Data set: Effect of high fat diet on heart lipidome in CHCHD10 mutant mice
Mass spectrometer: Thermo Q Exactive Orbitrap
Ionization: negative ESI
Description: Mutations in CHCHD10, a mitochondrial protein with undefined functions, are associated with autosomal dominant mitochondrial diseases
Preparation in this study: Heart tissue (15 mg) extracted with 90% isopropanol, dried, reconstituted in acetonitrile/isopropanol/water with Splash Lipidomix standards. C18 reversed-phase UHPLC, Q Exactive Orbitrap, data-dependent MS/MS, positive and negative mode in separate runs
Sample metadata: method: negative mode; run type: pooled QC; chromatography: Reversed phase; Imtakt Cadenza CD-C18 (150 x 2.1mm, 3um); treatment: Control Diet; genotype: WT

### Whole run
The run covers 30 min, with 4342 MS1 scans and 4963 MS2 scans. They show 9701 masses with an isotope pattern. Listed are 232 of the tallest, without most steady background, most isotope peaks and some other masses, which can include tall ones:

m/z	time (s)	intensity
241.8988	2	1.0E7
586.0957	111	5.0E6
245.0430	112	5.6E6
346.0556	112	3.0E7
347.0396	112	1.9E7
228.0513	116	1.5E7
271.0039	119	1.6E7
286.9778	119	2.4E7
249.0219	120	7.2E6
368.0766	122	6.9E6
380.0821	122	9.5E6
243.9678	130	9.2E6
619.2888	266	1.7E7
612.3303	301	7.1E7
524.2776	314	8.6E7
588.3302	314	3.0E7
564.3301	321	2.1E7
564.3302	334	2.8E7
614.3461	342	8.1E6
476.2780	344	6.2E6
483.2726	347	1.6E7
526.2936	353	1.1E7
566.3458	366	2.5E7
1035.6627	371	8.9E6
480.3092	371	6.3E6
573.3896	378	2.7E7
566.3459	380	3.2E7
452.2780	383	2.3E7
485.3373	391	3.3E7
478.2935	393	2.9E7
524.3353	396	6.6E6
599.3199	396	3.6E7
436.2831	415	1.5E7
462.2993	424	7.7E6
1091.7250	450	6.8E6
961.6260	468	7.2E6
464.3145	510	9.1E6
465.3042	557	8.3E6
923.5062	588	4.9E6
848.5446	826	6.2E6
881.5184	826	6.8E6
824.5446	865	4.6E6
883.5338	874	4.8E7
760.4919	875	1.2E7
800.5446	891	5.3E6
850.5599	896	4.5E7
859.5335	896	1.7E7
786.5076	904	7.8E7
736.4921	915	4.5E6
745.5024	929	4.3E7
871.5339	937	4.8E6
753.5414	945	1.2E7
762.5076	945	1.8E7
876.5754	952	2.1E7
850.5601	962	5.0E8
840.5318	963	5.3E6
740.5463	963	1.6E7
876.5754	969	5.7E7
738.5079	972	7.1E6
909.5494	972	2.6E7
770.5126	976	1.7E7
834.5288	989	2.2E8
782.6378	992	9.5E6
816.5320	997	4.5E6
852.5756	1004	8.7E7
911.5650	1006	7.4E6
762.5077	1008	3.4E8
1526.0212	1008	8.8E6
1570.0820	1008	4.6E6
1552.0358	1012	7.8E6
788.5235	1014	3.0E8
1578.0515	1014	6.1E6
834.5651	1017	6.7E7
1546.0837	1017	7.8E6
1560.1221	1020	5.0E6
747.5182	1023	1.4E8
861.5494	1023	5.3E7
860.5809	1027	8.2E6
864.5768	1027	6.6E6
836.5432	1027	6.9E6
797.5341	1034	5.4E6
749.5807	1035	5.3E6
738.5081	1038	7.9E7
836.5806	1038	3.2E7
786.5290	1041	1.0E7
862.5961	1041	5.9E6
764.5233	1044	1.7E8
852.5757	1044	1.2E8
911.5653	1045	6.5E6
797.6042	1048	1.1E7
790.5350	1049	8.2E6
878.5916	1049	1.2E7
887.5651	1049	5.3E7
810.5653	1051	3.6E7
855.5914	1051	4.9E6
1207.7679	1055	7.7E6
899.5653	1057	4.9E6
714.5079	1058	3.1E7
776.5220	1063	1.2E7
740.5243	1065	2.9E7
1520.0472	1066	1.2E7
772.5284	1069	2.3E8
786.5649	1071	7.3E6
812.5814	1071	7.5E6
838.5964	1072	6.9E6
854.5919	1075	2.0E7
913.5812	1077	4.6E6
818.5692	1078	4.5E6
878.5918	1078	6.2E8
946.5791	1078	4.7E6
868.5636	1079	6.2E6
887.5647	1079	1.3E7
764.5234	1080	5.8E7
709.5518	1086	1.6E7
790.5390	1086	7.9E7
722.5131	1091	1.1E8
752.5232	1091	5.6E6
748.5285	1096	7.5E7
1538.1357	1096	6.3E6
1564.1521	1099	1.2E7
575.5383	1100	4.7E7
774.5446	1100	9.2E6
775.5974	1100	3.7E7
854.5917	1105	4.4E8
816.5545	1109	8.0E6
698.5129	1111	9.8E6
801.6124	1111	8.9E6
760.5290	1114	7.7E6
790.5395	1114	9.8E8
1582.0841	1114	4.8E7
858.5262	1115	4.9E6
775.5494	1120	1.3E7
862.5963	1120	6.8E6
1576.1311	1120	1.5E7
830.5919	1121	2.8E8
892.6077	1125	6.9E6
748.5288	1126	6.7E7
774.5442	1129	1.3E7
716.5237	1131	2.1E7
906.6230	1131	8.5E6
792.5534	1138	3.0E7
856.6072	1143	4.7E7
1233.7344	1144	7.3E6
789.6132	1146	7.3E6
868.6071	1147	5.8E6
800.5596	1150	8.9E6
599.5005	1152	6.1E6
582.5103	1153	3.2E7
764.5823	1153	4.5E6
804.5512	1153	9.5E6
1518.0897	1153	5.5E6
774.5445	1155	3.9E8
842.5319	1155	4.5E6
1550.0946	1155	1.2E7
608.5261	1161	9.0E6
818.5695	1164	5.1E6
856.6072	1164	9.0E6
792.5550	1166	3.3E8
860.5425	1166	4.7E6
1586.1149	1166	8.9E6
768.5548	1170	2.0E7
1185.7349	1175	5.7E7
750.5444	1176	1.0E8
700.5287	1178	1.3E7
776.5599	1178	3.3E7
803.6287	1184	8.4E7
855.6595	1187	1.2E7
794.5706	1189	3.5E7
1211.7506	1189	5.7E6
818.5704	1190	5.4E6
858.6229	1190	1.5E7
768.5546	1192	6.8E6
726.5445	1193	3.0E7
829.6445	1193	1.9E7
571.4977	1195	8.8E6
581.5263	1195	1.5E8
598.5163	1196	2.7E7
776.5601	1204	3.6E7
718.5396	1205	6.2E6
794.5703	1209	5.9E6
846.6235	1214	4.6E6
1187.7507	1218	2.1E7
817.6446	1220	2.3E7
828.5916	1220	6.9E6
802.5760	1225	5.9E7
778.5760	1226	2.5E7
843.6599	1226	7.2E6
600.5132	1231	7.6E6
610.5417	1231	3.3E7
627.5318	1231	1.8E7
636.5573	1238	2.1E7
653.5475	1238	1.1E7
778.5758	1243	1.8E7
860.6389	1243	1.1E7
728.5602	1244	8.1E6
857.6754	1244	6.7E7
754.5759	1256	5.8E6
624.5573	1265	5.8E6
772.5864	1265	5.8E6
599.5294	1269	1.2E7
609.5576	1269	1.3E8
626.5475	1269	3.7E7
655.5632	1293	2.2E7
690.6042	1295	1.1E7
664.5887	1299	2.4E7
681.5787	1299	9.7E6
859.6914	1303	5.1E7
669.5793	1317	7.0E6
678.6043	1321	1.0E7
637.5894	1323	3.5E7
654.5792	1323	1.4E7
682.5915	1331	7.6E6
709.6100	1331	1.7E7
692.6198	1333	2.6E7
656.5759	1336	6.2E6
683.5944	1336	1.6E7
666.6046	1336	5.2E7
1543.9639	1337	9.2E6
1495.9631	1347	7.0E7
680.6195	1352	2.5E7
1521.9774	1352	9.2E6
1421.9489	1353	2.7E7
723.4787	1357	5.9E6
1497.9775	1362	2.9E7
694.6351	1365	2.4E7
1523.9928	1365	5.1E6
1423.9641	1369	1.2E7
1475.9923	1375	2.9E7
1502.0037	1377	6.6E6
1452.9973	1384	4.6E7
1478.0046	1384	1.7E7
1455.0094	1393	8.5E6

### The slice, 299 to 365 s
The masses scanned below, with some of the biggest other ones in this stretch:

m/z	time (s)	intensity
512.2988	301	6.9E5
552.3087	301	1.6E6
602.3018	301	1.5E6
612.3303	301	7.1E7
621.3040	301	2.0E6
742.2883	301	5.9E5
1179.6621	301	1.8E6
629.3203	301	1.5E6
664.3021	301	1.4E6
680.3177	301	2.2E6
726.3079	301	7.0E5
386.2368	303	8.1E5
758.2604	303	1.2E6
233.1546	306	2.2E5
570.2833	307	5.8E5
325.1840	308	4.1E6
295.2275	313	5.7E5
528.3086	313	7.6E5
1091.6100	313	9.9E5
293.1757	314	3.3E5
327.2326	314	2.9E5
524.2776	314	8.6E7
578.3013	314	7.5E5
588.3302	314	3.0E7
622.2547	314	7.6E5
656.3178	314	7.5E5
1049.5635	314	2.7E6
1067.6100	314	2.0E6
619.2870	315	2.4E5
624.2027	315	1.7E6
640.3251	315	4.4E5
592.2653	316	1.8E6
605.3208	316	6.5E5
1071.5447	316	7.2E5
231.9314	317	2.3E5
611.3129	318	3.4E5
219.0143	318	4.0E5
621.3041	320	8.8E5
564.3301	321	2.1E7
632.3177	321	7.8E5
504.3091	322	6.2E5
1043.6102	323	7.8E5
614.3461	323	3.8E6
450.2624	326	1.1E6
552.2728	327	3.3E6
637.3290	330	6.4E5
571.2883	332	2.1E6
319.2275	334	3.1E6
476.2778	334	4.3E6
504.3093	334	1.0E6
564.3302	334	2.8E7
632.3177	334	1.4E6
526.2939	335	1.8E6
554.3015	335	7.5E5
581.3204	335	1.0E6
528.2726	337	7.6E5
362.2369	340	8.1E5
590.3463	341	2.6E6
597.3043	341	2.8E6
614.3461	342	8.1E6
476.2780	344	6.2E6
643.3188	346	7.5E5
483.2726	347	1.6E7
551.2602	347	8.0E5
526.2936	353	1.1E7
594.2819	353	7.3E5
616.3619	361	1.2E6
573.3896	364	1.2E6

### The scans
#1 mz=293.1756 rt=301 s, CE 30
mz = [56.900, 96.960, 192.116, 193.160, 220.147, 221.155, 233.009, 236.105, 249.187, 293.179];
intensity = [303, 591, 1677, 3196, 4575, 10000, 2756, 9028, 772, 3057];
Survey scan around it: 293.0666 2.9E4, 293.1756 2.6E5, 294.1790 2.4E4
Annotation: The ion is C17H25O4-. Class: Prenol lipids.
Peak assignments: 192.116 = C12H16O2-• | 193.160 = C13H21O- loss of C4H4O3 | 220.147 = C14H20O2-• | 221.155 = C14H21O2- loss of C3H4O2 | 236.105 = C13H16O4-• | 249.187 = C16H25O2- loss of CO2 | 293.179 = C17H25O4- (precursor)

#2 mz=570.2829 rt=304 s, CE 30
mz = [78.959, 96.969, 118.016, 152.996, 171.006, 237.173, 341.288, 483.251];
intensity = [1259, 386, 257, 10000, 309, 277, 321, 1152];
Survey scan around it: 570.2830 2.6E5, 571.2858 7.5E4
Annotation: Probably LPS 22:5, C28H46NO9P, as [M-H]-.
Peak assignments: 78.959 = O3P- | 152.996 = C3H6O5P- | 483.251 = C25H40O7P- loss of C3H5NO2

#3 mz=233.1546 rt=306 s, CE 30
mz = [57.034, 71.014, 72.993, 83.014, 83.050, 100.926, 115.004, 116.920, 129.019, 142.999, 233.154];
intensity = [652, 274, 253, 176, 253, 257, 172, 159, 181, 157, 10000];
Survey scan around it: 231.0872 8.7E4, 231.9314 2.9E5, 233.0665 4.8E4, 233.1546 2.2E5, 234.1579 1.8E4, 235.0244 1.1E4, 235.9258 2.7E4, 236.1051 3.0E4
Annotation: Ion formula probably C15H21O2-. This ion alone may not settle the call.
Peak assignments: 57.034 = C3H5O- loss of C12H16O | 71.014 = C3H3O2- loss of C12H18 | 83.014 = C4H3O2- loss of C11H18 | 83.050 = C5H7O- loss of C10H14O | 233.154 = C15H21O2- (precursor)

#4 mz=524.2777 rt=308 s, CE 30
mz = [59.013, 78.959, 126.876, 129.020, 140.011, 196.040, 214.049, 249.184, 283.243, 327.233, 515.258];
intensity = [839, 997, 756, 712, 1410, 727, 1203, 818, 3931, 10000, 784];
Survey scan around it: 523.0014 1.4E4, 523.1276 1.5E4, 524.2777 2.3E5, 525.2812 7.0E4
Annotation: Lipid: LPE 22:6 (C27H44NO7P, [M-H]-). The chain is known only by its carbons and double bonds.
Peak assignments: 59.013 = C2H3O2- | 78.959 = O3P- | 140.011 = C2H7NO4P- | 214.049 = C5H13NO6P- | 283.243 = C21H31- | 327.233 = C22H31O2- loss of C5H12NO5P

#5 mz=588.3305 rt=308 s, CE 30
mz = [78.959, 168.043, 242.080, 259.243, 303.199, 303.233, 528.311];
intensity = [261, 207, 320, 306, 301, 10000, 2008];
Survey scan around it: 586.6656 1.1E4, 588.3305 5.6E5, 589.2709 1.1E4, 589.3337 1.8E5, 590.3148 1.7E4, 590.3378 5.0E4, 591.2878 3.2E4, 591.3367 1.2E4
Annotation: Fragments are those of a lysophosphatidylcholine. Mass fits LPC 20:4, C28H50NO7P, as [M+HCOO]-.
Peak assignments: 303.233 = C20H31O2- | 528.311 = C27H47NO7P- loss of C2H4O2

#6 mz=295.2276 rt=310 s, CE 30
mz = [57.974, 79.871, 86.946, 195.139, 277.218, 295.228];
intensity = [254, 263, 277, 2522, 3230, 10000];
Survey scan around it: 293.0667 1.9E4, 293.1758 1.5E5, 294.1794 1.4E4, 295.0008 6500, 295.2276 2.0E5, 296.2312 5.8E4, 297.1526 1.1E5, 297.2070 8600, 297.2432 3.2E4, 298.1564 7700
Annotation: Probably FA 18:2;O, C18H32O3, as [M-H]-.
Peak assignments: 195.139 = C12H19O2- loss of C6H12O | 277.218 = C18H29O2- loss of H2O | 295.228 = C18H31O3- (precursor)

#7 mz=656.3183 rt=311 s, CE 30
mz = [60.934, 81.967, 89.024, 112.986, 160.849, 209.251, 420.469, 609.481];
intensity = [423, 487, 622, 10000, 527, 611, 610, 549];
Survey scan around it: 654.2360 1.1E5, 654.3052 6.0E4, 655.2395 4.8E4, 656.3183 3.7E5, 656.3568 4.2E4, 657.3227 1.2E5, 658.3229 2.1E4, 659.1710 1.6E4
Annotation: Appears at about the same time as scan 5, and the two masses fit one molecule, C28H50NO7P, as [M+HCOO]- there and [M+HCOO+HCOONa]- here. That would make the ion C30H52NNaO11P-.
Peak assignments: 89.024 = C3H5O3- | 112.986 = C2H2NaO4-

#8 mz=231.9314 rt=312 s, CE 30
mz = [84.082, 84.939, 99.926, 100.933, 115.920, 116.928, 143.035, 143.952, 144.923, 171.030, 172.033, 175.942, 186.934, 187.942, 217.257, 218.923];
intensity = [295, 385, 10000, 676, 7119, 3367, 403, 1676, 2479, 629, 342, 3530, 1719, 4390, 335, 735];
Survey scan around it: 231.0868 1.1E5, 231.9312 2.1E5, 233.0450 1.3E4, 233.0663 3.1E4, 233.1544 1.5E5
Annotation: Reads as inorganic or metal-containing ion.

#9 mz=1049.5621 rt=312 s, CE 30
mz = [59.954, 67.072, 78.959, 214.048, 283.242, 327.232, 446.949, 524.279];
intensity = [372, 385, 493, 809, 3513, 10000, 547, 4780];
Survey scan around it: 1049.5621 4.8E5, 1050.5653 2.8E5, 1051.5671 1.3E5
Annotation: Appears at about the same time as scan 4, and together they fit one molecule, C27H44NO7P, as [M-H]- there and [2M-H]- here. That would make the ion C54H87N2O14P2-.

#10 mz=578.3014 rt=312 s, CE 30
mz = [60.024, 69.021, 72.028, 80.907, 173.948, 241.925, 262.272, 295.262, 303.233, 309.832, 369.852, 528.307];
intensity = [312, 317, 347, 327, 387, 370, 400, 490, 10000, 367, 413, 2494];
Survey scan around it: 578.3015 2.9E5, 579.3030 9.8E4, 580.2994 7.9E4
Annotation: Comes out with scan 5, and the two masses fit one molecule, C28H50NO7P, as [M+HCOO]- there and [M+Cl]- here. That would make the ion C28H50ClNO7P-.
Peak assignments: 303.233 = C20H31O2-

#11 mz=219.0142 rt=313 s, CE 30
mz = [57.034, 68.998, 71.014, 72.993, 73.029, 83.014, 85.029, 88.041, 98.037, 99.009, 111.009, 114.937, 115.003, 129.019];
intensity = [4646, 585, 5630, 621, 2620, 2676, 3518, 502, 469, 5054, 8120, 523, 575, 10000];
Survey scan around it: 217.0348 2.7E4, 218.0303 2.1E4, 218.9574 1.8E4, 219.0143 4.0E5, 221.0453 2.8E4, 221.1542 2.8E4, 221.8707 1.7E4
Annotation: The ion is C7H7O8-.
Peak assignments: 57.034 = C3H5O- loss of C4H2O7 | 68.998 = C3HO2- loss of C4H6O6 | 71.014 = C3H3O2- loss of C4H4O6 | 72.993 = C2HO3- loss of C5H6O5 | 73.029 = C3H5O2- loss of C4H2O6 | 83.014 = C4H3O2- loss of C3H4O6 | 85.029 = C4H5O2- loss of C3H2O6 | 99.009 = C4H3O3- loss of C3H4O5 | 111.009 = C5H3O3- loss of C2H4O5 | 115.003 = C4H3O4- loss of C3H4O4 | 129.019 = C5H5O4- loss of C2H2O4

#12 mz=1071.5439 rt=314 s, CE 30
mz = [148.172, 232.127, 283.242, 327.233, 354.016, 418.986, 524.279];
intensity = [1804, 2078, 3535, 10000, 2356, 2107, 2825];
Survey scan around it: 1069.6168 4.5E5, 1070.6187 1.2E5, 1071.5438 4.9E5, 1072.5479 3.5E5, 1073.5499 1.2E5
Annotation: Comes out with scan 4, and together they fit one molecule, C27H44NO7P, as [M-H]- there and [2M+Na-2H]- here. The ion is then C54H86N2NaO14P2-.

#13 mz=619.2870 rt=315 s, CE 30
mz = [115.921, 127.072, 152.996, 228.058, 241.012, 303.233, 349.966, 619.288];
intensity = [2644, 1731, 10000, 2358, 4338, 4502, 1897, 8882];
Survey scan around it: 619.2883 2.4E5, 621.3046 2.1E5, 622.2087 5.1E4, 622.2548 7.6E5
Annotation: Fragments are those of a lysophosphatidylinositol. Mass fits LPI 20:4, C29H49O12P, as [M-H]-.
Peak assignments: 152.996 = C3H6O5P- | 241.012 = C6H10O8P- | 303.233 = C20H31O2- | 619.288 = C29H48O12P- (precursor)

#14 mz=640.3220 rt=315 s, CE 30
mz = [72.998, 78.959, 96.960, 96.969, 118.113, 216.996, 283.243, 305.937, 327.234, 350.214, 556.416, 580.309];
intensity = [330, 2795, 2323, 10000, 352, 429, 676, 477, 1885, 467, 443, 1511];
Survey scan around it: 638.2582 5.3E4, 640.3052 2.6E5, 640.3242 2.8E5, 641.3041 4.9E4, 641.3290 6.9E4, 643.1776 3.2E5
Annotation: Candidate ion formulas, none certain: C27H51N3O12P- 0.12. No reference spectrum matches.

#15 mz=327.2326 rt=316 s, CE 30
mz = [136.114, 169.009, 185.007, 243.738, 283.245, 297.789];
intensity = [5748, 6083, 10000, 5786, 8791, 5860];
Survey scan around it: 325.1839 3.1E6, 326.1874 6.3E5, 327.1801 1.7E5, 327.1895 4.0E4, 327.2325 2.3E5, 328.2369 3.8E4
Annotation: The ion is C22H31O2-. May be an in-source fragment.

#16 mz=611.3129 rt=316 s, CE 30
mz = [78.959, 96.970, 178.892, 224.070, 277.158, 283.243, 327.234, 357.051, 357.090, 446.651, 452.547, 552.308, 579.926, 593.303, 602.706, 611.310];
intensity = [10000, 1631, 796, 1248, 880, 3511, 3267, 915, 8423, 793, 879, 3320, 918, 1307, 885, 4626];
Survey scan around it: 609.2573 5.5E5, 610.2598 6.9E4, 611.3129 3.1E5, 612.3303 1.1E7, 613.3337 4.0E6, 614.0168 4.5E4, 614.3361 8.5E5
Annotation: Mass differences fit H2O to 593.303. Candidate ion formulas, none certain: C35H48O7P- 0.70. Top candidate: [M-H]- of C35H49O7P. If C35H48O7P-: peaks explained: 593.303 C35H46O6P-, 357.090 C19H18O5P-, 327.234 C22H31O2-, 283.243 C21H31-, 277.158 C13H26O4P-, 96.970 H2O4P-, 78.959 O3P-. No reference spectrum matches.

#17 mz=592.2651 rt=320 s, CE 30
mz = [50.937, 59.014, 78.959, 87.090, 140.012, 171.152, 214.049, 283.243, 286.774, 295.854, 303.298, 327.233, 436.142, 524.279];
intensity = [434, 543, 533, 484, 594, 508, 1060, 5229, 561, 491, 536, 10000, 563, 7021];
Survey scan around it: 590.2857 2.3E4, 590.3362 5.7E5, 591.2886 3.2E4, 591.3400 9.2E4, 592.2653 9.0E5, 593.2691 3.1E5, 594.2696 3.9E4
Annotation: This mass peaks at the same time as that of scan 4, and the two masses fit one molecule, C27H44NO7P, as [M-H]- there and [M-H+HCOONa]- here. A weak lead: LPE 22:6, C27H44NO7P, [M-H+HCOONa]-. This ion alone may not settle the call.
Peak assignments: 59.014 = C2H3O2- | 78.959 = O3P- | 283.243 = C21H31- | 327.233 = C22H31O2- | 524.279 = C27H43NO7P- loss of CHNaO2

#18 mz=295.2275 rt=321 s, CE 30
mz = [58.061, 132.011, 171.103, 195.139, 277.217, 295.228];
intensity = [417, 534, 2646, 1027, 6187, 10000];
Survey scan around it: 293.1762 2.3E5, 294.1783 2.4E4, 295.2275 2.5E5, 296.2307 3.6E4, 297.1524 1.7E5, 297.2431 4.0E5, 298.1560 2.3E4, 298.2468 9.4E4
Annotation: A weak lead: FA 18:2;O, C18H32O3, [M-H]-.
Peak assignments: 171.103 = C9H15O3- loss of C9H16 | 195.139 = C12H19O2- loss of C6H12O | 277.217 = C18H29O2- loss of H2O | 295.228 = C18H31O3- (precursor)

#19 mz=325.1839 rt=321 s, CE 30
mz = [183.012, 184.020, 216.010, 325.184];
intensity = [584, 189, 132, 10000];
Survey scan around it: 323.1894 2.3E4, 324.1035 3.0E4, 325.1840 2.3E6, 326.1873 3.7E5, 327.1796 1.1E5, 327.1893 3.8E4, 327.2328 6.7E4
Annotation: Ion C18H29O3S-, likely [M-H]- of C18H30O3S; structure open. Class: Benzene and substituted derivatives.
Possible structures for C18H30O3S [M-H]- (probability): 10% 4-dodecan-3-ylbenzenesulfonic acid, CCCCCCCCCC(CC)c1ccc(S(=O)(=O)O)cc1 | 8% 4-dodecan-2-ylbenzenesulfonic acid, CCCCCCCCCCC(C)c1ccc(S(=O)(=O)O)cc1 | 4% 4-dodecan-5-ylbenzenesulfonic acid, CCCCCCCC(CCCC)c1ccc(S(=O)(=O)O)cc1 | 4% 4-dodecan-4-ylbenzenesulfonic acid, CCCCCCCCC(CCC)c1ccc(S(=O)(=O)O)cc1 | 3% 4-dodecan-6-ylbenzenesulfonic acid, CCCCCCC(CCCCC)c1ccc(S(=O)(=O)O)cc1 | 71% other
Peak assignments: 183.012 = C8H7O3S- loss of C10H22 | 184.020 = C8H8O3S-• | 325.184 = C18H29O3S- (precursor)

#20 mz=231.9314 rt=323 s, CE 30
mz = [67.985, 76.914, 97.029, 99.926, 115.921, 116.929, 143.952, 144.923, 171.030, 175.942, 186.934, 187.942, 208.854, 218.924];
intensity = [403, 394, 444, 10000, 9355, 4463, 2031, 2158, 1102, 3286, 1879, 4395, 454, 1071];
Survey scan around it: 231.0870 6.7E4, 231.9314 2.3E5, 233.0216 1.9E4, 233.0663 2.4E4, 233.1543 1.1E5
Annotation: Reads as inorganic or metal-containing ion.

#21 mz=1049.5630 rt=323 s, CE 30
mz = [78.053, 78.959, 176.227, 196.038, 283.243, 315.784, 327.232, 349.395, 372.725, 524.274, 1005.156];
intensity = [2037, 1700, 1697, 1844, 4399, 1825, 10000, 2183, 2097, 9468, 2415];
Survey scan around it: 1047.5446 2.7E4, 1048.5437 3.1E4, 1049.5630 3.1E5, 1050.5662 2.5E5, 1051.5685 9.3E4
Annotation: This mass peaks at the same time as that of scan 4, and the two masses fit one molecule, C27H44NO7P, as [M-H]- there and [2M-H]- here. That would make the ion C54H87N2O14P2-.

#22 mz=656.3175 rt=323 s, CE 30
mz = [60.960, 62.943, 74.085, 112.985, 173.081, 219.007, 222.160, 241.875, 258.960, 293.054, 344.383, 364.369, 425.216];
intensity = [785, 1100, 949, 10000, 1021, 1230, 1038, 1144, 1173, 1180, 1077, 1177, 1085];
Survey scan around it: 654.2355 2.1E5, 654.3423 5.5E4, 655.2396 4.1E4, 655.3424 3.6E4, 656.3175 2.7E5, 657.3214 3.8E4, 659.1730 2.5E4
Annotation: This mass peaks at the same time as that of scan 5, and together they fit one molecule, C28H50NO7P, as [M+HCOO]- there and [M+HCOO+HCOONa]- here. The ion is then C30H52NNaO11P-.
Peak assignments: 112.985 = C2H2NaO4- | 173.081 = C8H13O4- | 293.054 = C13H11NO7-• | 425.216 = C20H34NaO8-

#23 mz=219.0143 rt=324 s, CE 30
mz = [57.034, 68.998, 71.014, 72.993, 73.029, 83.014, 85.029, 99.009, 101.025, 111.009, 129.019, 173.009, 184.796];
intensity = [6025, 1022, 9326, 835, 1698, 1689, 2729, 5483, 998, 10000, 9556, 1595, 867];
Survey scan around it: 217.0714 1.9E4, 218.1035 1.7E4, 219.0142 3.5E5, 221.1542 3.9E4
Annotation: The ion is C7H7O8-.
Peak assignments: 57.034 = C3H5O- loss of C4H2O7 | 68.998 = C3HO2- loss of C4H6O6 | 71.014 = C3H3O2- loss of C4H4O6 | 72.993 = C2HO3- loss of C5H6O5 | 73.029 = C3H5O2- loss of C4H2O6 | 83.014 = C4H3O2- loss of C3H4O6 | 85.029 = C4H5O2- loss of C3H2O6 | 99.009 = C4H3O3- loss of C3H4O5 | 101.025 = C4H5O3- loss of C3H2O5 | 111.009 = C5H3O3- loss of C2H4O5 | 129.019 = C5H5O4- loss of C2H2O4 | 173.009 = C6H5O6- loss of CH2O2

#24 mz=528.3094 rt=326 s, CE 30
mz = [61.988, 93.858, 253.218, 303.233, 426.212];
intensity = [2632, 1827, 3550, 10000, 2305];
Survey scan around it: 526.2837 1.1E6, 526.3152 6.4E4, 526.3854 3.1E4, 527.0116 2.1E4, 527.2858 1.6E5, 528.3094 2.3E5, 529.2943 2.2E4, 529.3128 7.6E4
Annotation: This mass peaks at the same time as that of scan 5, whose fragments include this mass, so it may be a piece broken off in the ion source. Without that clue: Ion formula probably C27H47NO7P-. This ion alone may not settle the call.
Peak assignments: 253.218 = C16H29O2- | 303.233 = C20H31O2-

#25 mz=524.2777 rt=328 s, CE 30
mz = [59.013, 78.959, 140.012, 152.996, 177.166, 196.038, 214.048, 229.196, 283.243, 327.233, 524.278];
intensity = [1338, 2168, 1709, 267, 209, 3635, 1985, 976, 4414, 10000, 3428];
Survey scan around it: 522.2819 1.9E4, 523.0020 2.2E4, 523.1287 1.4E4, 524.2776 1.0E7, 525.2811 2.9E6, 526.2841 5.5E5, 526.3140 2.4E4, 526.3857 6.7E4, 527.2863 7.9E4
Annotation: [M-H]- of LPE 22:6, C27H44NO7P (rule-based lipid annotation).
Peak assignments: 59.013 = C2H3O2- | 78.959 = O3P- | 140.012 = C2H7NO4P- | 196.038 = C5H11NO5P- | 214.048 = C5H13NO6P- | 229.196 = C17H25- | 283.243 = C21H31- | 327.233 = C22H31O2- loss of C5H12NO5P | 524.278 = C27H43NO7P- (precursor)

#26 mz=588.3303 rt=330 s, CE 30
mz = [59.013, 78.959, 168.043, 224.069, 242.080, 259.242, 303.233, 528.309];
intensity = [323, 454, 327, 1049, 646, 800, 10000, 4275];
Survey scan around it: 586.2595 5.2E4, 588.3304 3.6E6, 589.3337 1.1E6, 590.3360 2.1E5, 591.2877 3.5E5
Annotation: Fragments are those of a lysophosphatidylcholine. Mass fits LPC 20:4, C28H50NO7P, as [M+HCOO]-.
Peak assignments: 78.959 = O3P- | 224.069 = C7H15NO5P- | 242.080 = C7H17NO6P- | 259.242 = C19H31- | 303.233 = C20H31O2- | 528.309 = C27H47NO7P- loss of C2H4O2

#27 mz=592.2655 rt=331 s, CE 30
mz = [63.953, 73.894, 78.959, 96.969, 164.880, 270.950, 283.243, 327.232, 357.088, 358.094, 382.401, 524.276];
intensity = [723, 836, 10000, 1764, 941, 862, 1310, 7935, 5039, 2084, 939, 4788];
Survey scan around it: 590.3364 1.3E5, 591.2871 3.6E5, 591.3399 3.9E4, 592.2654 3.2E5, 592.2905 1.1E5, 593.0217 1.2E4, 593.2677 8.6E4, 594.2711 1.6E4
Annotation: This mass peaks at the same time as that of scan 4, and together they fit one molecule, C27H44NO7P, as [M-H]- there and [M-H+HCOONa]- here. A weak lead: LPE 22:6, C27H44NO7P, [M-H+HCOONa]-. This ion alone may not settle the call.
Peak assignments: 78.959 = O3P- | 96.969 = H2O4P- | 283.243 = C21H31-

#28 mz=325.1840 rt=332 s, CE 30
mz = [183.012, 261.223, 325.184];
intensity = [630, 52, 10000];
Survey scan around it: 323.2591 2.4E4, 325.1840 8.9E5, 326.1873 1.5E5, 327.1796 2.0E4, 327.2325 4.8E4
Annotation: Ion C18H29O3S-, likely [M-H]- of C18H30O3S; structure open. Class: Benzene and substituted derivatives. A better scan would help confirm this.
Possible structures for C18H30O3S [M-H]- (probability): 16% 4-dodecan-3-ylbenzenesulfonic acid, CCCCCCCCCC(CC)c1ccc(S(=O)(=O)O)cc1 | 11% 4-dodecan-6-ylbenzenesulfonic acid, CCCCCCC(CCCCC)c1ccc(S(=O)(=O)O)cc1 | 6% 4-dodecan-2-ylbenzenesulfonic acid, CCCCCCCCCCC(C)c1ccc(S(=O)(=O)O)cc1 | 5% Dodecylbenzenesulfonic acid, CCCCCCCCCCCCc1ccc(S(=O)(=O)O)cc1 | 62% other
Peak assignments: 183.012 = C8H7O3S- loss of C10H22 | 261.223 = C18H29O- loss of O2S | 325.184 = C18H29O3S- (precursor)

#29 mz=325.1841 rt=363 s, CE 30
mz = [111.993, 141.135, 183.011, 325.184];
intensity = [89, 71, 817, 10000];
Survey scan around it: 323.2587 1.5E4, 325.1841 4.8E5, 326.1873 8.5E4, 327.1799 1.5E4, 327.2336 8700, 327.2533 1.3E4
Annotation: Ion C18H29O3S-, likely [M-H]- of C18H30O3S; structure open. Class: Benzene and substituted derivatives.
Peak assignments: 183.011 = C8H7O3S- loss of C10H22 | 325.184 = C18H29O3S- (precursor)

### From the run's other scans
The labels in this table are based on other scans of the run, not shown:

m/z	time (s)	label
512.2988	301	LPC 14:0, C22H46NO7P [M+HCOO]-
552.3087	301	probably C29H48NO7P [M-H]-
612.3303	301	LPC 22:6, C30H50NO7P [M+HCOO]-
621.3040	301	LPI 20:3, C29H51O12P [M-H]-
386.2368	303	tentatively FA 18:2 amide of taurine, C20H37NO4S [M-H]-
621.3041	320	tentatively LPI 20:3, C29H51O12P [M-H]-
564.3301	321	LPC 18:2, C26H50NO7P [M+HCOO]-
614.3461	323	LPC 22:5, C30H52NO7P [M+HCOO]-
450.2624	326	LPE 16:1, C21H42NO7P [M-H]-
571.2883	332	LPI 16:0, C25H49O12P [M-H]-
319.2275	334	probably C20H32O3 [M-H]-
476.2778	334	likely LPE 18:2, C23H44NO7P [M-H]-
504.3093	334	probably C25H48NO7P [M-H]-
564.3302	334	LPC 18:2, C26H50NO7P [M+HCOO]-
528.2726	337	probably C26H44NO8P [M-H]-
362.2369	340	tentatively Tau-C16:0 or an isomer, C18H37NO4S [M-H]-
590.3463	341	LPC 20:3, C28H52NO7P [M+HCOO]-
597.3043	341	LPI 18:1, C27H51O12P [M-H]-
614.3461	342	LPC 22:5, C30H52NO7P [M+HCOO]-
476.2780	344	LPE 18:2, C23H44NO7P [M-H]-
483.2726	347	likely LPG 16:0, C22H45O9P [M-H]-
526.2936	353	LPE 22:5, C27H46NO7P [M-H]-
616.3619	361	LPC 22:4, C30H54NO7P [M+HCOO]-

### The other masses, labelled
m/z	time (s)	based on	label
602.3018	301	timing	probably [M+Cl]- of the molecule that gives 612.3303 (LPC 22:6)
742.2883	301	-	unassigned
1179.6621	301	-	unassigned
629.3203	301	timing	probably [M+NO3]- of the molecule that gives 612.3303 (LPC 22:6)
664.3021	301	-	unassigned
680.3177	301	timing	probably [M+HCOO+HCOONa]- of the molecule that gives 612.3303 (LPC 22:6)
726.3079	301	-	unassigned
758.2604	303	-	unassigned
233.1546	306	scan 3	tentatively C15H21O2-
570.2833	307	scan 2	likely LPS 22:5, C28H46NO9P [M-H]-
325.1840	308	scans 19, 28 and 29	probably C18H30O3S [M-H]-
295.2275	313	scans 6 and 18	likely FA 18:2;O, C18H32O3 [M-H]-
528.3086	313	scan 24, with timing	C27H47NO7P-, probably an in-source fragment of the molecule that gives 588.3302 (LPC 20:4)
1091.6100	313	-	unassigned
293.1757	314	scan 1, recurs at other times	C17H25O4- (perhaps background, or a peak's tail)
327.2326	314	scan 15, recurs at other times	probably C22H31O2- (perhaps background, or a peak's tail)
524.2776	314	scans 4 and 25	LPE 22:6, C27H44NO7P [M-H]-
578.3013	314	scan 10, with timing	probably [M+Cl]- of the molecule that gives 588.3302 (LPC 20:4)
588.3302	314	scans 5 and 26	LPC 20:4, C28H50NO7P [M+HCOO]-
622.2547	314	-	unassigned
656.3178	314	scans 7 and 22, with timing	probably [M+HCOO+HCOONa]- of the molecule that gives 588.3302 (LPC 20:4)
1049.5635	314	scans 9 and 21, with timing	probably [2M-H]- of the molecule that gives 524.2776 (LPE 22:6)
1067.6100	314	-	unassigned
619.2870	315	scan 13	LPI 20:4, C29H49O12P [M-H]-
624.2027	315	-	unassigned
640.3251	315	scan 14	unassigned
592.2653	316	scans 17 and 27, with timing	probably [M-H+HCOONa]- of the molecule that gives 524.2776 (LPE 22:6)
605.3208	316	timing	probably [M+NO3]- of the molecule that gives 588.3302 (LPC 20:4)
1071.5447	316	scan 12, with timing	probably [2M+Na-2H]- of the molecule that gives 524.2776 (LPE 22:6)
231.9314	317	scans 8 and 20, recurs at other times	probably an inorganic or metal-containing ion (perhaps background, or a peak's tail)
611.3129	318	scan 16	unassigned
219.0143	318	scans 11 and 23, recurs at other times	C7H7O8- (perhaps background, or a peak's tail)
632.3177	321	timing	probably [M+HCOO+HCOONa]- of the molecule that gives 564.3301 (LPC 18:2)
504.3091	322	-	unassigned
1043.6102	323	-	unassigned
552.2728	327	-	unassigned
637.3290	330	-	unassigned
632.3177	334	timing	probably [M+HCOO+HCOONa]- of the molecule that gives 564.3302 (LPC 18:2)
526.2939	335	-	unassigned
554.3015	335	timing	probably [M+Cl]- of the molecule that gives 564.3302 (LPC 18:2)
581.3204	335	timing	probably [M+NO3]- of the molecule that gives 564.3302 (LPC 18:2)
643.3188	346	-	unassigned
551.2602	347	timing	probably [M-H+HCOONa]- of the molecule that gives 483.2726 (likely LPG 16:0)
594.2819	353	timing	probably [M-H+HCOONa]- of the molecule that gives 526.2936 (LPE 22:5)
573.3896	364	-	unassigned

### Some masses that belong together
- At 301 s, 4 masses probably come from one molecule, LPC 22:6 (C30H50NO7P): 612.3303 [M+HCOO]-, 602.3018 [M+Cl]-, 629.3203 [M+NO3]- and 680.3177 [M+HCOO+HCOONa]-.
- At 314 s, 4 masses probably come from one molecule, LPE 22:6 (C27H44NO7P): 524.2776 [M-H]-, 592.2653 [M-H+HCOONa]-, 1049.5635 [2M-H]- and 1071.5447 [2M+Na-2H]-.
- At 314 s, 5 masses probably come from one molecule, LPC 20:4 (C28H50NO7P): 588.3302 [M+HCOO]-, 578.3013 [M+Cl]-, 605.3208 [M+NO3]-, 656.3178 [M+HCOO+HCOONa]- and 528.3086 fragment.
- At 321 s, 2 masses probably come from one molecule, LPC 18:2 (C26H50NO7P): 564.3301 [M+HCOO]- and 632.3177 [M+HCOO+HCOONa]-.
- At 334 s, 4 masses probably come from one molecule, LPC 18:2 (C26H50NO7P): 564.3302 [M+HCOO]-, 554.3015 [M+Cl]-, 581.3204 [M+NO3]- and 632.3177 [M+HCOO+HCOONa]-.
- At 347 s, 2 masses probably come from one molecule, likely LPG 16:0 (C22H45O9P): 483.2726 [M-H]- and 551.2602 [M-H+HCOONa]-.
- At 353 s, 2 masses probably come from one molecule, LPE 22:5 (C27H46NO7P): 526.2936 [M-H]- and 594.2819 [M-H+HCOONa]-.